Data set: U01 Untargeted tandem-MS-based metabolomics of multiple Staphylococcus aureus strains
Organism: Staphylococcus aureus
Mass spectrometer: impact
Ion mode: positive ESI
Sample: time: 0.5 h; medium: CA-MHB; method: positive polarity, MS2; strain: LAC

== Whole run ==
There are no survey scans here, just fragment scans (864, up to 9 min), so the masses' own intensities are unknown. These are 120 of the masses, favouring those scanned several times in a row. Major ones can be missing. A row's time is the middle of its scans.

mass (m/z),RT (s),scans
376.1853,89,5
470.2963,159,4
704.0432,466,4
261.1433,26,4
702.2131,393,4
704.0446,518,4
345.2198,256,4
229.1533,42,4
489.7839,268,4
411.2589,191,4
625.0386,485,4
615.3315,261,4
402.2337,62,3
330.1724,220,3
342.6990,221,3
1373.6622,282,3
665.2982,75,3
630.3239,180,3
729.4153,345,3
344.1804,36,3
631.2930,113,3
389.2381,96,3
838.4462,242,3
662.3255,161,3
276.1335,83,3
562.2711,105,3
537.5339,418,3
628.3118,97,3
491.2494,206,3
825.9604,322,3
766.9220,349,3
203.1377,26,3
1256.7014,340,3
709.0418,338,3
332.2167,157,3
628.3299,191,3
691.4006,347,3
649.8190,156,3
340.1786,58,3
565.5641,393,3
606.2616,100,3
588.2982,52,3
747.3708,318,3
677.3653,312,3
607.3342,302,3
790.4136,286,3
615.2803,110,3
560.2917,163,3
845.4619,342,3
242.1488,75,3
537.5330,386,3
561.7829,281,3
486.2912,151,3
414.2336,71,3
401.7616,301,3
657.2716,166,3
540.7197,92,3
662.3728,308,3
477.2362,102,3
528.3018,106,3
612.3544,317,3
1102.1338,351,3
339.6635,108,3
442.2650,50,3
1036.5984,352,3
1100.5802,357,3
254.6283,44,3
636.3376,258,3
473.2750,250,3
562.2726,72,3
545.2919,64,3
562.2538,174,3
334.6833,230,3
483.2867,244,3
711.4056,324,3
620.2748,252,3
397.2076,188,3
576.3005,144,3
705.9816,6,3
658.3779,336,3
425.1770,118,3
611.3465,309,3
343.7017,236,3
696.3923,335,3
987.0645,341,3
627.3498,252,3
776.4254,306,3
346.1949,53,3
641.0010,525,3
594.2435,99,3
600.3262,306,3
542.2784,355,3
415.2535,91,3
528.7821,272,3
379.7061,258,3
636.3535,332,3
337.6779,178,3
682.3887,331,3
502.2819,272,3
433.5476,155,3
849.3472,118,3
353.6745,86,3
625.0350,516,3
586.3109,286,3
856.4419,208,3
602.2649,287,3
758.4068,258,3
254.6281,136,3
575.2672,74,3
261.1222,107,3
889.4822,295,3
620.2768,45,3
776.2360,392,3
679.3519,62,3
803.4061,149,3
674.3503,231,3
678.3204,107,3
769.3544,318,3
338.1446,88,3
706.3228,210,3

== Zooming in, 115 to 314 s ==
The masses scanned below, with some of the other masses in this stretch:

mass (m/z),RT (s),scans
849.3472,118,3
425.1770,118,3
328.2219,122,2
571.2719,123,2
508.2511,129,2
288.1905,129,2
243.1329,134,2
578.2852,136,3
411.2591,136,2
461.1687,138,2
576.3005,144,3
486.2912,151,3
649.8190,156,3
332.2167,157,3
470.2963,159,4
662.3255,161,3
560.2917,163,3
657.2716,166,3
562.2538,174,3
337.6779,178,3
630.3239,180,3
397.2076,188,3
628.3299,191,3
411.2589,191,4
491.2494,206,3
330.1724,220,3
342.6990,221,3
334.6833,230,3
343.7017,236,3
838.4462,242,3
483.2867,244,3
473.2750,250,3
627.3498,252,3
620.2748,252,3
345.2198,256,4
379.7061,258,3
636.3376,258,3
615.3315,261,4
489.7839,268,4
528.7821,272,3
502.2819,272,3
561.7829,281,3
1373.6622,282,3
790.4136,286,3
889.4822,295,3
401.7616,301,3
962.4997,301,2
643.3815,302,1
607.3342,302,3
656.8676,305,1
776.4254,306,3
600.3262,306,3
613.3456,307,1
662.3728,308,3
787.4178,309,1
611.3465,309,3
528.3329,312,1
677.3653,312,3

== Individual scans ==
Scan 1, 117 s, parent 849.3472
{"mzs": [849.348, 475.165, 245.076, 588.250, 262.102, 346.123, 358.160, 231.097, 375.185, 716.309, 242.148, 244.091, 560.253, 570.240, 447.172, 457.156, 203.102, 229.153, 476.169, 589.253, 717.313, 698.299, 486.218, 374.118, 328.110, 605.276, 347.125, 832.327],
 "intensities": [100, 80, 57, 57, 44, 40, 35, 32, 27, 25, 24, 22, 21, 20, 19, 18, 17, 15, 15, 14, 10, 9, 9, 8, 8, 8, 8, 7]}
Ion formula probably C33H53N8O18+. Confidence 0.67.
Fragment ions:
  242.148 = C11H20N3O3+
  849.348 = C33H53N8O18+ precursor

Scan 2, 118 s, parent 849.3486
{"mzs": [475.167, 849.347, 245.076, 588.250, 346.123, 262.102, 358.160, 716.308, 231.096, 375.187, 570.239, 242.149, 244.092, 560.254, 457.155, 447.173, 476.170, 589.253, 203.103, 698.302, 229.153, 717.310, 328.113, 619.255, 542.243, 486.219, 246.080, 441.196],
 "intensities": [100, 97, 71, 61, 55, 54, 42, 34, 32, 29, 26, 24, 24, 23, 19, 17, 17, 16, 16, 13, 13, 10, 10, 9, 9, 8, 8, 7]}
Ion formula probably C33H53N8O18+. Confidence 0.67.
Fragment ions:
  242.149 = C11H20N3O3+
  849.347 = C33H53N8O18+ precursor

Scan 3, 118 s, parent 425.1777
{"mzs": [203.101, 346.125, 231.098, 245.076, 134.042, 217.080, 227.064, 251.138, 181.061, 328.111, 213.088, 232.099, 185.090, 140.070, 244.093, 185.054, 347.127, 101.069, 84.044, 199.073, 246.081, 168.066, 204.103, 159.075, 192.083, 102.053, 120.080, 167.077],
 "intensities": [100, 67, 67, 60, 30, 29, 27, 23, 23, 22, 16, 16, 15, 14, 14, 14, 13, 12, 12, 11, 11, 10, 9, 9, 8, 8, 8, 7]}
Small ions: 120.080 C8H10N+, 101.069 C4H9N2O+. No formula scored well. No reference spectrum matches.

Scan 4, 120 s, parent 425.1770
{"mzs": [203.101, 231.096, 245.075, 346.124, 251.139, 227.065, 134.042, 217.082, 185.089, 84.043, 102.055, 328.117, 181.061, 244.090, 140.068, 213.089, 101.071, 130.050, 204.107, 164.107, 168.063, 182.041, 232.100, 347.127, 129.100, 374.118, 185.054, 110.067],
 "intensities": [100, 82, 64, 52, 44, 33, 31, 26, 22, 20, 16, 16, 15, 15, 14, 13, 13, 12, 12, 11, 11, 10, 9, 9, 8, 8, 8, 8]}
Neutral losses: C12H20O10 to 101.071. Small ions: 102.055 C4H8NO2+, 101.071 C4H9N2O+. No formula scored well. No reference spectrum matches.

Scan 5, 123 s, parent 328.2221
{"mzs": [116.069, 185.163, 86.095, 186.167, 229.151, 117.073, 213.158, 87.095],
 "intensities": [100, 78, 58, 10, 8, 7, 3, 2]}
Likely formula C16H29N3O4 ([M+H]+, ion C16H30N3O4+). Confidence 0.98. Likely class: Carboxylic acids and derivatives.
Fragment ions:
  86.095 = C5H12N+
  116.069 = C5H10NO2+
  185.163 = C10H21N2O+
Structure candidates for C16H29N3O4 [M+H]+, most likely first:
  10% Ile-Val-Pro, CCC(C)C(N)C(=O)NC(C(=O)N1CCCC1C(=O)O)C(C)C
  8% Val-Ile-Pro, CCC(C)C(NC(=O)C(N)C(C)C)C(=O)N1CCCC1C(=O)O
  6% Leu-Val-Pro, CC(C)CC(N)C(=O)NC(C(=O)N1CCCC1C(=O)O)C(C)C
  4% Val-Leu-Pro, CC(C)CC(NC(=O)C(N)C(C)C)C(=O)N1CCCC1C(=O)O
  72% not listed

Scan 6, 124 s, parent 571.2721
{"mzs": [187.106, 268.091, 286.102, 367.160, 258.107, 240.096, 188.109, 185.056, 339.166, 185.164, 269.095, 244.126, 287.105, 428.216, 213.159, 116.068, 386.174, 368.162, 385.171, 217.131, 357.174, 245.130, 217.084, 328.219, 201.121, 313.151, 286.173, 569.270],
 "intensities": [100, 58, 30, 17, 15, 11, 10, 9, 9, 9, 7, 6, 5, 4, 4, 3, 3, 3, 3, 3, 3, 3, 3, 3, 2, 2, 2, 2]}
Likely formula C24H38N6O10 ([M+H]+, ion C24H39N6O10+). Confidence 0.80.
Fragment ions:
  185.164 = C10H21N2O+
  187.106 = C8H15N2O3+
  240.096 = C10H14N3O4+
  258.107 = C10H16N3O5+
  268.091 = C11H14N3O5+
  286.102 = C11H16N3O6+

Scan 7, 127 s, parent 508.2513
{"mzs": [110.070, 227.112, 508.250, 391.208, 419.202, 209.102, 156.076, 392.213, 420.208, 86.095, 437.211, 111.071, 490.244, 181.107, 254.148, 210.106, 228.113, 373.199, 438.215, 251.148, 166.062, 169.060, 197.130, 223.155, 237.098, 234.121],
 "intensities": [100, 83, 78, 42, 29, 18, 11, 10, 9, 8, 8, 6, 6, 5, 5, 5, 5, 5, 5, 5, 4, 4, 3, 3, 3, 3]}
Likely formula C22H33N7O7 ([M+H]+, ion C22H34N7O7+). Confidence 0.87. Likely class: Polypeptides.
Fragment ions:
  110.070 = C5H8N3+
  156.076 = C6H10N3O2+
  169.060 = C7H9N2O3+
  254.148 = C12H20N3O3+
  391.208 = C18H27N6O4+
  419.202 = C19H27N6O5+ (C3H7NO2 lost)
  437.211 = C19H29N6O6+ (C3H5NO lost)
  508.250 = C22H34N7O7+ precursor
Structure candidates for C22H33N7O7 [M+H]+, most likely first:
  12% CC(C)CC(NC(=O)CNC(=O)C1CCC(=O)N1)C(=O)NC(Cc1cnc[nH]1)C(=O)NC(C)C(=O)O (in silico)
  7% CCC(C)C(NC(=O)CNC(=O)C1CCC(=O)N1)C(=O)NC(Cc1cnc[nH]1)C(=O)NC(C)C(=O)O (in silico)
  81% not listed

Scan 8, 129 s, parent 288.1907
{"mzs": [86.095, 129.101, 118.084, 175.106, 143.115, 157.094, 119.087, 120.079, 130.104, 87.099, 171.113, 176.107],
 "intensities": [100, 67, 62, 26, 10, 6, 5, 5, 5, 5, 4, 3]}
Ion formula probably C13H26N3O4+. A better scan would help confirm this. Much of the strong signal is not assigned to this ion.

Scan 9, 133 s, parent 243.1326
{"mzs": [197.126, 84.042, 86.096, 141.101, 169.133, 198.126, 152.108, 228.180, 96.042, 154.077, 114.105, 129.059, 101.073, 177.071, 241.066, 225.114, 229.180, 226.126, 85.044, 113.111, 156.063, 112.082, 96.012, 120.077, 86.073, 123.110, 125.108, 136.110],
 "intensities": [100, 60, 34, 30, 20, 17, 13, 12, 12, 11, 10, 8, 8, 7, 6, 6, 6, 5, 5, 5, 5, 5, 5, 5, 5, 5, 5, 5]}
Likely formula C11H18N2O4 ([M+H]+, ion C11H19N2O4+). Confidence 0.84. Likely class: Carboxylic acids and derivatives.
Fragment ions:
  86.096 = C5H12N+
  125.108 = C7H13N2+
  141.101 = C7H13N2O+
  169.133 = C9H17N2O+ (C2H2O3 lost)
  197.126 = C10H17N2O2+ (CH2O2 lost)
Structure candidates for C11H18N2O4 [M+H]+, most likely first:
  19% Pyroglutamylleucine, CC(C)CC(NC(=O)C1CCC(=O)N1)C(=O)O
  4% PyroglutamylIsoleucine, CCC(C)C(NC(=O)C1CCC(=O)N1)C(=O)O
  77% not listed

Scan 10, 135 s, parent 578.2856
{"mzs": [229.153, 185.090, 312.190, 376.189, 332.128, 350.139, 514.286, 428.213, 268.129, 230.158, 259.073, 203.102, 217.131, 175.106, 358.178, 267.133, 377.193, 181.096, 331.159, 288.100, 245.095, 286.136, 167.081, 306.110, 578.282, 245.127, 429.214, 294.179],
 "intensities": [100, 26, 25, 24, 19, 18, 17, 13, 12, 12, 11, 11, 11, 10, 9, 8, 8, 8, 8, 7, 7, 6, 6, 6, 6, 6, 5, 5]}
Likely formula C24H43N5O9S ([M+H]+, ion C24H44N5O9S+). Confidence 0.87.
Fragment ions:
  167.081 = C8H11N2O2+
  181.096 = C9H13N2O2+
  185.090 = C8H13N2O3+
  203.102 = C8H15N2O4+
  229.153 = C11H21N2O3+
  245.127 = C14H17N2O2+
  267.133 = C13H19N2O4+
  268.129 = C12H18N3O4+
  294.179 = C15H24N3O3+
  312.190 = C15H26N3O4+
  331.159 = C13H23N4O6+
  332.128 = C13H22N3O5S+
  350.139 = C13H24N3O6S+
  578.282 = C24H44N5O9S+ precursor

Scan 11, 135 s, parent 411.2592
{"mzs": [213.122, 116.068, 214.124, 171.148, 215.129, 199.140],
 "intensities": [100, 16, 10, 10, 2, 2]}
[M+H]+ of C20H34N4O5; probably CC(C)C(N)C(=O)NC(C(=O)N1CCCC1C(=O)N1CCCC1C(=O)O)C(C)C or a near isomer. Confidence 0.78. Likely class: Polypeptides.
Fragment ions:
  171.148 = C9H19N2O+
  213.122 = C10H17N2O3+

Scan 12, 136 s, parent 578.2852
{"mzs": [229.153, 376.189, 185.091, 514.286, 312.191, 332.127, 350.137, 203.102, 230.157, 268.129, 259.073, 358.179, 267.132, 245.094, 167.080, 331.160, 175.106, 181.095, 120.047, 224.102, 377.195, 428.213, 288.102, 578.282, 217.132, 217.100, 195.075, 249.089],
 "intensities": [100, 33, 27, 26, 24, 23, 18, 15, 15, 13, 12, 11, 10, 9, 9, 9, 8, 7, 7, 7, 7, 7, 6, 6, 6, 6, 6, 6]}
Likely formula C24H43N5O9S ([M+H]+, ion C24H44N5O9S+). Confidence 0.87.
Fragment ions:
  120.047 = C4H10NOS+
  167.080 = C8H11N2O2+
  175.106 = C7H15N2O3+
  185.091 = C8H13N2O3+
  195.075 = C9H11N2O3+
  203.102 = C8H15N2O4+
  217.132 = C13H17N2O+
  224.102 = C10H14N3O3+
  229.153 = C11H21N2O3+
  267.132 = C13H19N2O4+
  312.191 = C15H26N3O4+
  331.160 = C13H23N4O6+
  332.127 = C13H22N3O5S+
  350.137 = C13H24N3O6S+
  376.189 = C16H30N3O5S+
  578.282 = C24H44N5O9S+ precursor

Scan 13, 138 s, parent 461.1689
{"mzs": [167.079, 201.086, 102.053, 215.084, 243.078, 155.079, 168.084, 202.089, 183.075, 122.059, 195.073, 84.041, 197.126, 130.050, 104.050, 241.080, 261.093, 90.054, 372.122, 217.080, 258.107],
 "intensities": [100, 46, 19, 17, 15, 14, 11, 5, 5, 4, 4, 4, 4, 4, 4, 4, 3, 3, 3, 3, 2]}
Ion formula probably C18H29N4O8S+. Confidence 0.85.
Fragment ions:
  122.059 = C7H8NO+
  167.079 = C8H11N2O2+
  183.075 = C8H11N2O3+
  201.086 = C8H13N2O4+

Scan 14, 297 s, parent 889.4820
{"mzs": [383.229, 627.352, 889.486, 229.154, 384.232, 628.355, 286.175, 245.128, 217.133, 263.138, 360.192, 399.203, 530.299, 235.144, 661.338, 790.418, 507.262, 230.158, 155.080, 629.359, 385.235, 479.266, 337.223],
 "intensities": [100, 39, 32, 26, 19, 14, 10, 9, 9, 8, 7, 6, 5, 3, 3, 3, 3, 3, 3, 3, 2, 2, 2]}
[M+H]+ of C46H64N8O10; a weak lead is CCC(C)C(NC(=O)C1CCCN1C(=O)CNC(=O)C1CCCN1C(=O)C(Cc1ccccc1)NC(=O)C1CCCN1C(=O)C(Cc1ccc(O)cc1)NC(=O)C(N)C(C)C)C(=O)O or something close to it. Confidence 0.51.
Fragment ions:
  217.133 = C13H17N2O+
  229.154 = C11H21N2O3+
  245.128 = C14H17N2O2+
  263.138 = C14H19N2O3+
  889.486 = C46H65N8O10+ precursor
Structure candidates for C46H64N8O10 [M+H]+, most likely first:
  38% CCC(C)C(NC(=O)C1CCCN1C(=O)CNC(=O)C1CCCN1C(=O)C(Cc1ccccc1)NC(=O)C1CCCN1C(=O)C(Cc1ccc(O)cc1)NC(=O)C(N)C(C)C)C(=O)O
  62% not listed

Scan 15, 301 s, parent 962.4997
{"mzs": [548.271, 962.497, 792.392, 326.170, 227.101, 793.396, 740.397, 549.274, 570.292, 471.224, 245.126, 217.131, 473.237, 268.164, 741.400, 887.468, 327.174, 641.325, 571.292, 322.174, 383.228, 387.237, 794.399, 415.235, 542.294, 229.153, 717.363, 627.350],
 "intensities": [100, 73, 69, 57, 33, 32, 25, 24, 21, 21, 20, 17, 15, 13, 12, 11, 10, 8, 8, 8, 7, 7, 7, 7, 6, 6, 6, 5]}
Likely formula C48H67N9O12 ([M+H]+, ion C48H68N9O12+). Confidence 0.85.
Fragment ions:
  229.153 = C11H21N2O3+
  268.164 = C13H22N3O3+
  962.497 = C48H68N9O12+ precursor
Structure candidates for C48H67N9O12 [M+H]+, most likely first:
  14% CC(NC(=O)C(N)C(C)C)C(=O)N1CCCC1C(=O)NC(Cc1ccccc1)C(=O)N1CCCC1C(=O)NC(CCC(=O)O)C(=O)NC(C(=O)NC(Cc1ccccc1)C(=O)NCC(=O)O)C(C)C (in silico)
  86% not listed

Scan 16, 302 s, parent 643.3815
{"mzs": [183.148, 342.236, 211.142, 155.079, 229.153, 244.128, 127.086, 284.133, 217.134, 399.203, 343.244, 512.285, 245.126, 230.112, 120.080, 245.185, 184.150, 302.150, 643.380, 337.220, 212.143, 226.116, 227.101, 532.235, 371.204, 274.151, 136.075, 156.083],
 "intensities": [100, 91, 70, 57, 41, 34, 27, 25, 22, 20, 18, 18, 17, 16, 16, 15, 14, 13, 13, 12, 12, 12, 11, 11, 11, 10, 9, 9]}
Likely formula C33H50N6O7 ([M+H]+, ion C33H51N6O7+). Confidence 0.82.
Fragment ions:
  120.080 = C8H10N+
  127.086 = C6H11N2O+
  136.075 = C8H10NO+
  183.148 = C10H19N2O+
  217.134 = C13H17N2O+
  229.153 = C11H21N2O3+
  230.112 = C9H16N3O4+
  244.128 = C10H18N3O4+
  245.185 = C12H25N2O3+
  284.133 = C11H18N5O4+
  399.203 = C21H27N4O4+
  643.380 = C33H51N6O7+ precursor
Structure candidates for C33H50N6O7 [M+H]+, most likely first:
  9% CCC(C)C(NC(=O)C(NC(=O)C1CCCN1C(=O)C(Cc1ccccc1)NC(=O)C1CCCN1C(=O)CN)C(C)CC)C(=O)O
  3% CCC(C)C(NC(=O)C1CCCN1C(=O)C(Cc1ccccc1)NC(=O)C1CCCN1C(=O)CN)C(=O)NC(CC(C)C)C(=O)O
  88% not listed

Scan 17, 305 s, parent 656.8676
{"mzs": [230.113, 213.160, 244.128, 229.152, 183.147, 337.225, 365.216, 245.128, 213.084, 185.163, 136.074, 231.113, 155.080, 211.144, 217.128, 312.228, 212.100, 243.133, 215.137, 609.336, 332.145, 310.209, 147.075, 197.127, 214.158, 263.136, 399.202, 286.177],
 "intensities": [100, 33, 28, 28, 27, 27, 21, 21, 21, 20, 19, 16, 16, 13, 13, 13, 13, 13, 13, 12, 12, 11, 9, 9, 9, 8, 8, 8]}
Small ions: 147.075 C5H11N2O3+. No formula scored well. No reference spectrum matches.

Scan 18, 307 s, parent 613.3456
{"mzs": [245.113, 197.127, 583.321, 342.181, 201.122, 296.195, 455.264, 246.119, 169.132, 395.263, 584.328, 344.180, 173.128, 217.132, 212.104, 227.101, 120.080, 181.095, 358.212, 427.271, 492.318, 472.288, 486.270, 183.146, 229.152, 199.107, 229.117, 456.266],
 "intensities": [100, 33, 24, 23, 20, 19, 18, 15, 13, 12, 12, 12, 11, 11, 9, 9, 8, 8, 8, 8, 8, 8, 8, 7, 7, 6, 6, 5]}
Ion formula probably C29H49N4O10+. Confidence 0.51.
Fragment ions:
  120.080 = C8H10N+
  169.132 = C9H17N2O+
  173.128 = C8H17N2O2+
  181.095 = C9H13N2O2+
  197.127 = C10H17N2O2+
  199.107 = C9H15N2O3+
  201.122 = C9H17N2O3+
  217.132 = C13H17N2O+
  227.101 = C10H15N2O4+
  229.117 = C10H17N2O4+
  229.152 = C11H21N2O3+
  245.113 = C10H17N2O5+
  296.195 = C15H26N3O3+
  344.180 = C15H26N3O6+
  358.212 = C20H28N3O3+
  427.271 = C17H39N4O8+

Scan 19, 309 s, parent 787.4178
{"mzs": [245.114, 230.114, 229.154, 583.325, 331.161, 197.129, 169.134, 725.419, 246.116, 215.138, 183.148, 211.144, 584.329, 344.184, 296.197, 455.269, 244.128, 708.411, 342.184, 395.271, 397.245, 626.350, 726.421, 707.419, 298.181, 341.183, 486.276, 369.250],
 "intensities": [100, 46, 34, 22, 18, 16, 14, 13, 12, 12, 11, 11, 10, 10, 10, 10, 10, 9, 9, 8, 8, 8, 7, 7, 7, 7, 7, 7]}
Small ions: 169.134 C9H17N2O+. No formula scored well. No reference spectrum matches.

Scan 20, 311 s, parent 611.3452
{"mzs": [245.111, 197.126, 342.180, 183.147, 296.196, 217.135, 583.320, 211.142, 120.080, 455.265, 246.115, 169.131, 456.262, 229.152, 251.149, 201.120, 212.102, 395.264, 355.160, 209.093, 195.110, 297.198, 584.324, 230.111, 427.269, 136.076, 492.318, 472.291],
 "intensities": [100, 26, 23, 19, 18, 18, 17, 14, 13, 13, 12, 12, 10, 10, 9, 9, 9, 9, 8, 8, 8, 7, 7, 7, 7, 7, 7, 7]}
Small ions: 136.076 C8H10NO+, 120.080 C8H10N+. No formula scored well. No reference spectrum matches.

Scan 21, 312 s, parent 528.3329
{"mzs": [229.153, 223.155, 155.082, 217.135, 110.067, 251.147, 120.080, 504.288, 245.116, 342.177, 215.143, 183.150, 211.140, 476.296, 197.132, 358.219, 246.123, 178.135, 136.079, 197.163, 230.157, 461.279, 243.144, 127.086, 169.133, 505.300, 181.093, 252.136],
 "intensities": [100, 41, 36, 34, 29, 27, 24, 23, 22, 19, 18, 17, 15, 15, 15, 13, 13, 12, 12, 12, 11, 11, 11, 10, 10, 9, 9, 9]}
Small ions: 120.080 C8H10N+. Commonly read as 120.080 (phenylalanine immonium), though other structures fit. No formula scored well. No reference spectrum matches.

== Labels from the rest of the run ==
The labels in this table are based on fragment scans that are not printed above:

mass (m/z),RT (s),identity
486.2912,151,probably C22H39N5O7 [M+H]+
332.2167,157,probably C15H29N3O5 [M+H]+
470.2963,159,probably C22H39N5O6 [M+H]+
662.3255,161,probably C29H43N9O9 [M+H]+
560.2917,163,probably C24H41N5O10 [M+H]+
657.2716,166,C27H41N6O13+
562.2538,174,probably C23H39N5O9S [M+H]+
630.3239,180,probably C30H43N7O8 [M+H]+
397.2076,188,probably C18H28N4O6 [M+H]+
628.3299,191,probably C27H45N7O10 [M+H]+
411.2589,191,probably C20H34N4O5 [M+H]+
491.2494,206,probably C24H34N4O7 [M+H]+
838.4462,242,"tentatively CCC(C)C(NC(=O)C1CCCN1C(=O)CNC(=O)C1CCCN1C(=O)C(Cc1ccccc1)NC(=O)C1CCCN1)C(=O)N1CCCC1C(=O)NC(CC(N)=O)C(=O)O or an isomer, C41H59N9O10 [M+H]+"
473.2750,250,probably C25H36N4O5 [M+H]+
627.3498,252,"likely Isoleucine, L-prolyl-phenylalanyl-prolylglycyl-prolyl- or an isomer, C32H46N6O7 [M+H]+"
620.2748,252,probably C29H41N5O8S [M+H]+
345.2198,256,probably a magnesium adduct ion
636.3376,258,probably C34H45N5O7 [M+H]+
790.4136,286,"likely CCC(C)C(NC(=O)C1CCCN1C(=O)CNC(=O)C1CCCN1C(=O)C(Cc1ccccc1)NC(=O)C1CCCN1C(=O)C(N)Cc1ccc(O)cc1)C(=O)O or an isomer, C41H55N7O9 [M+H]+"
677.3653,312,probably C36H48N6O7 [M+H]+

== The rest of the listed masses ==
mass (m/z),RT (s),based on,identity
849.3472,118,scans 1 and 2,tentatively C33H53N8O18+
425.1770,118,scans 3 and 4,unknown
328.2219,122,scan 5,probably C16H29N3O4 [M+H]+
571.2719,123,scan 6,probably C24H38N6O10 [M+H]+
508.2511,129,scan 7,probably C22H33N7O7 [M+H]+
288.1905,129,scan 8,tentatively C13H26N3O4+ (the spectrum may be mixed)
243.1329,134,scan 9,probably C11H18N2O4 [M+H]+
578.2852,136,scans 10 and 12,probably C24H43N5O9S [M+H]+
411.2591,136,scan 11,"likely CC(C)C(N)C(=O)NC(C(=O)N1CCCC1C(=O)N1CCCC1C(=O)O)C(C)C or an isomer, C20H34N4O5 [M+H]+"
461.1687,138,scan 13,tentatively C18H29N4O8S+
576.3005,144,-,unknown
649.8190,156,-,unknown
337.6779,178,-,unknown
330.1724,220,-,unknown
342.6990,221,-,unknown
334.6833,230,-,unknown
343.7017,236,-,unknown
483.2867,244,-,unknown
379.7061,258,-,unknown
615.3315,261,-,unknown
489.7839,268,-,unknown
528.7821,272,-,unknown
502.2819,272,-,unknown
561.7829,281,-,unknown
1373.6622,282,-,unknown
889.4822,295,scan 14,"tentatively CCC(C)C(NC(=O)C1CCCN1C(=O)CNC(=O)C1CCCN1C(=O)C(Cc1ccccc1)NC(=O)C1CCCN1C(=O)C(Cc1ccc(O)cc1)NC(=O)C(N)C(C)C)C(=O)O or an isomer, C46H64N8O10 [M+H]+"
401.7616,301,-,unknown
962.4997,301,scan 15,probably C48H67N9O12 [M+H]+
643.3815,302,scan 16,probably C33H50N6O7 [M+H]+
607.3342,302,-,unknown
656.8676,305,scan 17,unknown
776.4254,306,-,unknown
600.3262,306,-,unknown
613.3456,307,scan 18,tentatively C29H49N4O10+
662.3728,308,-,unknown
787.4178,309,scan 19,unknown
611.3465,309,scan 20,unknown
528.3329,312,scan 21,unknown